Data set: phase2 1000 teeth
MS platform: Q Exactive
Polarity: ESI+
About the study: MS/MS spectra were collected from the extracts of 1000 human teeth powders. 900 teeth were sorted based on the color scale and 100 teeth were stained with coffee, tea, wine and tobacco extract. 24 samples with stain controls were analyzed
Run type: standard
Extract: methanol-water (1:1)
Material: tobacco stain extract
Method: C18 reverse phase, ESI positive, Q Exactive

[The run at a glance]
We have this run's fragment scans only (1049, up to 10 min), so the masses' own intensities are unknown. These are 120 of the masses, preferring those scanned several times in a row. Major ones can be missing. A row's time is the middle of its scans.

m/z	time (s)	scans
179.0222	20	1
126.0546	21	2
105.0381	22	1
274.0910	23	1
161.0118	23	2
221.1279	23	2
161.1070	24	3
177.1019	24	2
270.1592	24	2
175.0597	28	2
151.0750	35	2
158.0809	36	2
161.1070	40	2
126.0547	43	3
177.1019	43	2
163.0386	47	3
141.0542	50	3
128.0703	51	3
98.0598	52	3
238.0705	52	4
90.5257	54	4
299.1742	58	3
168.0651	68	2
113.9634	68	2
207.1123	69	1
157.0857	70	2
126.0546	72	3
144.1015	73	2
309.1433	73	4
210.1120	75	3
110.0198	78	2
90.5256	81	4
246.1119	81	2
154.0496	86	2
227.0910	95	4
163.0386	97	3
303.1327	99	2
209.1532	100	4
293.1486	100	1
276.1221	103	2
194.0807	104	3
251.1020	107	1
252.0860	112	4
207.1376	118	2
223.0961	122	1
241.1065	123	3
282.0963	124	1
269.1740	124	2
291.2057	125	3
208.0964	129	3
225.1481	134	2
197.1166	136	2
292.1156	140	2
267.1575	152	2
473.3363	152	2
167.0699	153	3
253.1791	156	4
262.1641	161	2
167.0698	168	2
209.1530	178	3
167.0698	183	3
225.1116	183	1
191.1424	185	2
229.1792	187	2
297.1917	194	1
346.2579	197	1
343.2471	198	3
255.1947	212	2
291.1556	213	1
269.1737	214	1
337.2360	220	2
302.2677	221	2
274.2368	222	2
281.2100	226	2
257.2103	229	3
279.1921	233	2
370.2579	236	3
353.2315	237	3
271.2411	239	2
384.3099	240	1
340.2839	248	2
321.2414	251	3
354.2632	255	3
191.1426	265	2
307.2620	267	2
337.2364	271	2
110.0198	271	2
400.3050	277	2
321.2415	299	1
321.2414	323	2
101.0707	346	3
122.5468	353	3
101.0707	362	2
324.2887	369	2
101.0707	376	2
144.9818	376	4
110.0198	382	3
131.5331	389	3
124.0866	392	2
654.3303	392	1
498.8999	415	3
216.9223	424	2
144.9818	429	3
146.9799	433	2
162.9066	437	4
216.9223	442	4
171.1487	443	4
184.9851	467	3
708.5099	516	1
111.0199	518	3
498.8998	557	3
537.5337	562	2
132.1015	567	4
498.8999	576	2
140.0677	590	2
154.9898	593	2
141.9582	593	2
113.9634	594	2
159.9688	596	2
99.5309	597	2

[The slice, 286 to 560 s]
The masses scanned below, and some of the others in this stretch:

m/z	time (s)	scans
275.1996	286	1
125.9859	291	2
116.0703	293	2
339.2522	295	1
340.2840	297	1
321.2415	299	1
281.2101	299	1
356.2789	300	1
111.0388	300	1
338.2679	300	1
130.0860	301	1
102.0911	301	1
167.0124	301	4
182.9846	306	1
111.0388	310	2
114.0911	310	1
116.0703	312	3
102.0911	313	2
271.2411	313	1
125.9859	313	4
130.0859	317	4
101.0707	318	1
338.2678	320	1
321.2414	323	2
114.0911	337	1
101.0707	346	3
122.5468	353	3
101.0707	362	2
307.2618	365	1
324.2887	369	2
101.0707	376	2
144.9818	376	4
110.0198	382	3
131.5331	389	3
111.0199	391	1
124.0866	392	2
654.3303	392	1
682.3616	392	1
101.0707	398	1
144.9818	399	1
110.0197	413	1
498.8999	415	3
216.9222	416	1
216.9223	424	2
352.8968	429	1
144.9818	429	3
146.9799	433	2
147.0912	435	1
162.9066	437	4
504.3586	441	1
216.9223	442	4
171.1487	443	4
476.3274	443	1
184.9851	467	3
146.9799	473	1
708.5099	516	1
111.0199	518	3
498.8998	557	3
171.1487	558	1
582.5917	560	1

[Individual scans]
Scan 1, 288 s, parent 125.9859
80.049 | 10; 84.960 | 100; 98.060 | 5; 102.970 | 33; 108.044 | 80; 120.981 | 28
Probably not a sample metabolite as such: calcium adduct ion, CaC3H4NO2+. (p = 0.65)

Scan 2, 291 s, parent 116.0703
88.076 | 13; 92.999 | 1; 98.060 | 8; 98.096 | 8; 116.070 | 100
Precursor loses H2O to 98.060, CO to 88.076. Likely formula C5H9NO2 ([M+H]+, ion C5H10NO2+). (p = 0.84)

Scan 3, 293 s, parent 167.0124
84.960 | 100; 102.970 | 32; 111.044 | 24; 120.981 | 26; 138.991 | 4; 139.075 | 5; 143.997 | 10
Likely inorganic or metal-containing ion. (p = 0.80)

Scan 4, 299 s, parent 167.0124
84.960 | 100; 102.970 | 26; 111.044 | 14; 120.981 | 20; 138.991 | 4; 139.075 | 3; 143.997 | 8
Likely inorganic or metal-containing ion. (p = 0.80)

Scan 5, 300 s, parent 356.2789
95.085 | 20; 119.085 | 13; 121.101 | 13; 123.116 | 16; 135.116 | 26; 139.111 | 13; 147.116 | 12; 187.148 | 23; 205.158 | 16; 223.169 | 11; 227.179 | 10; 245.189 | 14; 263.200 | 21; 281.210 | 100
Likely formula C20H34O4 ([M+NH4]+, ion C20H38NO4+). (p = 0.98)

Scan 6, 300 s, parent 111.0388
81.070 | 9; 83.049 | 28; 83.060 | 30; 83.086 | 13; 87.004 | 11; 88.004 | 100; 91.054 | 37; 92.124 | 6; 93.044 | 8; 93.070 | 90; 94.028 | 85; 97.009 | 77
No confident match or formula.

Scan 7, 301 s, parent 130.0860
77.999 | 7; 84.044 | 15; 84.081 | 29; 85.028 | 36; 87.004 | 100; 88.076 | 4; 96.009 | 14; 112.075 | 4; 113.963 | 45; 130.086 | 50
Precursor loses C2H7N to 85.028, CH2O2 to 84.081, C2H6O to 84.044. The ion is C6H12NO2+. Much of the strong signal is not assigned to this ion.

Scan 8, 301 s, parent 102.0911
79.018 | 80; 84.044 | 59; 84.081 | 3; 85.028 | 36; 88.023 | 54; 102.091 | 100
The ion is C5H12NO+.

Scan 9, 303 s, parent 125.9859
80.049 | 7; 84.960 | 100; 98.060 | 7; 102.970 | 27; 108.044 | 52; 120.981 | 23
Probably not a sample metabolite as such: calcium adduct ion, CaC3H4NO2+. (p = 0.65)

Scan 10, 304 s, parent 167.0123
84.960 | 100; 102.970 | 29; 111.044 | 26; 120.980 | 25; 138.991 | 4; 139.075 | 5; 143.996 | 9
Probably not a sample metabolite as such: calcium adduct ion, CaC5H7N2O2+. (p = 0.71)

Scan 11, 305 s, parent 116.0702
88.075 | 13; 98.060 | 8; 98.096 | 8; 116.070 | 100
Precursor loses H2O to 98.060, CO to 88.075. Likely formula C5H9NO2 ([M+H]+, ion C5H10NO2+). (p = 0.89).
Structure candidates for C5H9NO2 [M+H]+, most likely first:
  3-hydroxy-1,3-dimethylazetidin-2-one, CN1CC(C)(O)C1=O: 0.05
  3-hydroxypiperidin-2-one, O=C1NCCCC1O: 0.05
  not listed: 0.90

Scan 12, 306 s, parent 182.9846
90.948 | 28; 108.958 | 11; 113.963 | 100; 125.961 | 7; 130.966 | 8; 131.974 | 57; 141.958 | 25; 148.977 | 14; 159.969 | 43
Probably not a sample metabolite as such: iron adduct ion, FeC5H7N2O2+. (p = 0.91)

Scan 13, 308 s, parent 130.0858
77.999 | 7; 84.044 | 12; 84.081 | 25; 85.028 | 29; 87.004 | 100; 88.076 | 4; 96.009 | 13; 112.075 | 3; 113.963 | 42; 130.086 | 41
Precursor loses C2H7N to 85.028, CH2O2 to 84.081, C2H6O to 84.044. Likely formula C6H11NO2 ([M+H]+, ion C6H12NO2+). Much of the strong signal is not assigned to this ion.

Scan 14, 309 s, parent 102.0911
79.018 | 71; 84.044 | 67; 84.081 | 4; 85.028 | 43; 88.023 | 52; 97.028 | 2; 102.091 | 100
The ion is C5H12NO+.

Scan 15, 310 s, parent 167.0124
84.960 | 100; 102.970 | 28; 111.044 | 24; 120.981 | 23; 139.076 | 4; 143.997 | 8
Probably not a sample metabolite as such: calcium adduct ion, CaC5H7N2O2+. (p = 0.71)

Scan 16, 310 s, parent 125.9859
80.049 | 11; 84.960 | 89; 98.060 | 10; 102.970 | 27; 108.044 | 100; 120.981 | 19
Probably not a sample metabolite as such: calcium adduct ion, CaC3H4NO2+. (p = 0.65)

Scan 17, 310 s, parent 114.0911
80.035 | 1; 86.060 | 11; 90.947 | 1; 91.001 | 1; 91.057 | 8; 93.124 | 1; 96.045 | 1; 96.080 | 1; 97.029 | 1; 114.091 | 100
Likely formula C6H11NO ([M+H]+, ion C6H12NO+). (p = 0.97).
Structure candidates for C6H11NO [M+H]+, most likely first:
  1-Ethyl-2-pyrrolidinone, CCN1CCCC1=O: 0.17
  not listed: 0.83

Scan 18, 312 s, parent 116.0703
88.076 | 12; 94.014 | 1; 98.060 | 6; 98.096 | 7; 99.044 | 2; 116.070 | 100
Precursor loses NH3 to 99.044, H2O to 98.060, CO to 88.076. Likely formula C5H9NO2 ([M+H]+, ion C5H10NO2+). (p = 0.90).
Structure candidates for C5H9NO2 [M+H]+, most likely first:
  3-hydroxy-1,3-dimethylazetidin-2-one, CN1CC(C)(O)C1=O: 0.12
  3-hydroxypiperidin-2-one, O=C1NCCCC1O: 0.08
  N-ethyl-N-(2-oxoethyl)formamide, CCN(C=O)CC=O: 0.04
  not listed: 0.76

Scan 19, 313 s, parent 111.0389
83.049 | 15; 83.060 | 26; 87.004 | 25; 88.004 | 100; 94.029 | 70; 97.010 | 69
Unknown.

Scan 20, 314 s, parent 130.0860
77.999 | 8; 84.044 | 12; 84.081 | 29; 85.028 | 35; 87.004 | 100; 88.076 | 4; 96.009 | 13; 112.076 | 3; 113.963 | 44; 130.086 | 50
Precursor loses C2H7N to 85.028, CH2O2 to 84.081, C2H6O to 84.044. The ion is C6H12NO2+. Much of the strong signal is not assigned to this ion.

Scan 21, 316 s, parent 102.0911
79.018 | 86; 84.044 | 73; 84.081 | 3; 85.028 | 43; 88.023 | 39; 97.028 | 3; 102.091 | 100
The ion is C5H12NO+.

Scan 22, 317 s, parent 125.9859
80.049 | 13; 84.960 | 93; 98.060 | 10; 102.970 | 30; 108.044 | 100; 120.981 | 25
Probably not a sample metabolite as such: calcium adduct ion, CaC3H4NO2+. (p = 0.65)

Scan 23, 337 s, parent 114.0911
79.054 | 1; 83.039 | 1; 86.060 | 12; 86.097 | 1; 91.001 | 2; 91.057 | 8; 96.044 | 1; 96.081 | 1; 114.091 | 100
Likely formula C6H11NO ([M+H]+, ion C6H12NO+). (p = 0.97).
Structure candidates for C6H11NO [M+H]+, most likely first:
  1-Ethyl-2-pyrrolidinone, CCN1CCCC1=O: 0.15
  not listed: 0.85

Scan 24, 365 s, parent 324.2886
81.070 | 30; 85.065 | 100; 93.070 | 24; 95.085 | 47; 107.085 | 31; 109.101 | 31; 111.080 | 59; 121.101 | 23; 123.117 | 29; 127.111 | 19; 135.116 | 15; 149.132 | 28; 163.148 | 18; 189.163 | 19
Likely formula C20H34O2 ([M+NH4]+, ion C20H38NO2+). (p = 0.85)

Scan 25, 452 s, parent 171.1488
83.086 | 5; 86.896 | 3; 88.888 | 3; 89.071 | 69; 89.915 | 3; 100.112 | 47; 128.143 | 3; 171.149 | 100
Likely formula C9H18N2O ([M+H]+, ion C9H19N2O+). (p = 0.98).
Structure candidates for C9H18N2O [M+H]+, most likely first:
  1-Cyclohexyl-3-ethylurea, CCNC(=O)NC1CCCCC1: 0.24
  2-amino-N-cyclohexylpropanamide, CC(N)C(=O)NC1CCCCC1: 0.07
  not listed: 0.69

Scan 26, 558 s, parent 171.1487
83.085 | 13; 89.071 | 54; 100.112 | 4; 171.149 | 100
Likely formula C9H18N2O ([M+H]+, ion C9H19N2O+). (p = 0.94).
Structure candidates for C9H18N2O [M+H]+, most likely first:
  2-amino-N-cyclohexylpropanamide, CC(N)C(=O)NC1CCCCC1: 0.08
  2-(methylamino)-N-(1-methylcyclopentyl)acetamide, CNCC(=O)NC1(C)CCCC1: 0.04
  1-Cyclohexyl-3-ethylurea, CCNC(=O)NC1CCCCC1: 0.04
  not listed: 0.84

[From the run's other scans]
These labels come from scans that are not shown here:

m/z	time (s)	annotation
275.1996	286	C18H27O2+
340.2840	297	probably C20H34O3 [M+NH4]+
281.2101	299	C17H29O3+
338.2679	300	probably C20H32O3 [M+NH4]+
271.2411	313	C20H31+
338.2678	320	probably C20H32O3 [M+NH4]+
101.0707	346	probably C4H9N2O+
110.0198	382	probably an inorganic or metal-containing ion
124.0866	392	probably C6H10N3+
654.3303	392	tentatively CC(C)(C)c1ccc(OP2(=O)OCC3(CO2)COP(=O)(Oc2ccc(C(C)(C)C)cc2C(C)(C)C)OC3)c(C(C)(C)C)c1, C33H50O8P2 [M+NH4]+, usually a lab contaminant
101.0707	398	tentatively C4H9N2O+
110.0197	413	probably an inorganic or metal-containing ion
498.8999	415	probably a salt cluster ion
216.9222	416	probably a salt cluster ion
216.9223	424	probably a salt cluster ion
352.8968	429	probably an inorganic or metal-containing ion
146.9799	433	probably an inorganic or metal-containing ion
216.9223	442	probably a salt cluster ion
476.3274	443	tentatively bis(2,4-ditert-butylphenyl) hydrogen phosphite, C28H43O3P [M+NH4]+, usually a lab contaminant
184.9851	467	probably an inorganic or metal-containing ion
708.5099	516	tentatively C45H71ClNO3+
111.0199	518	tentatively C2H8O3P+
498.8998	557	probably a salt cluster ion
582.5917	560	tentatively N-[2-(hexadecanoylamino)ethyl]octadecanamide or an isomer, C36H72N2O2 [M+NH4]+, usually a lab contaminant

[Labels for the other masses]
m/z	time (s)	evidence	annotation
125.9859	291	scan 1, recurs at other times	probably a calcium adduct ion (perhaps background, or a peak's tail)
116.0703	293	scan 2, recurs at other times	probably C5H9NO2 [M+H]+ (perhaps background, or a peak's tail)
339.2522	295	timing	probably [M+H]+ of the molecule that gives 356.2789 (C20H34O4)
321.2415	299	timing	probably [M+H-H2O]+ of the molecule that gives 356.2789 (C20H34O4)
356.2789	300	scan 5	probably C20H34O4 [M+NH4]+
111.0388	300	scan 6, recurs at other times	unknown (perhaps background, or a peak's tail)
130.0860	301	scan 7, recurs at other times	probably C6H12NO2+ (the spectrum may be mixed) (perhaps background, or a peak's tail)
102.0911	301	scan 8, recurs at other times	probably C5H12NO+ (perhaps background, or a peak's tail)
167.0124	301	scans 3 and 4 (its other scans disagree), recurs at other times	probably an inorganic or metal-containing ion (perhaps background, or a peak's tail)
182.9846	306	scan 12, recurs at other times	probably an iron adduct ion (perhaps background, or a peak's tail)
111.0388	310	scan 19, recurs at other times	unknown (perhaps background, or a peak's tail)
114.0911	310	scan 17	probably C6H11NO [M+H]+
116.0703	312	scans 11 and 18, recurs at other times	probably C5H9NO2 [M+H]+ (perhaps background, or a peak's tail)
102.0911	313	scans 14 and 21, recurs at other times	probably C5H12NO+ (perhaps background, or a peak's tail)
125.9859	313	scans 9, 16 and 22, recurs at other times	probably a calcium adduct ion (perhaps background, or a peak's tail)
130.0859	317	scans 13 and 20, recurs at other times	probably C6H11NO2 [M+H]+ (the spectrum may be mixed) (perhaps background, or a peak's tail)
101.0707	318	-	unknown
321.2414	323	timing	probably [M+H]+ of the molecule that gives 338.2678 (C20H32O3)
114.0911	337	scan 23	probably C6H11NO [M+H]+
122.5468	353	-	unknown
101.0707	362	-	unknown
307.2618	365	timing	probably [M+H]+ of the molecule that gives 324.2887 (C20H34O2)
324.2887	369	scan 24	probably C20H34O2 [M+NH4]+
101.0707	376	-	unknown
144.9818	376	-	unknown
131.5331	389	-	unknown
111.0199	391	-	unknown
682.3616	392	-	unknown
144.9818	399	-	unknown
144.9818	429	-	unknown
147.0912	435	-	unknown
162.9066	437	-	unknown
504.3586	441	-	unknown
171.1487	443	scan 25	probably C9H18N2O [M+H]+
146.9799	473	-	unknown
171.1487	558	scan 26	probably C9H18N2O [M+H]+

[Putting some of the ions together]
- At 300 s, 3 masses probably come from one molecule, C20H34O4: 356.2789 [M+NH4]+, 339.2522 [M+H]+ and 321.2415 [M+H-H2O]+.
- At 320 s, 2 masses probably come from one molecule, C20H32O3: 338.2678 [M+NH4]+ and 321.2414 [M+H]+.
- At 369 s, 2 masses probably come from one molecule, C20H34O2: 324.2887 [M+NH4]+ and 307.2618 [M+H]+.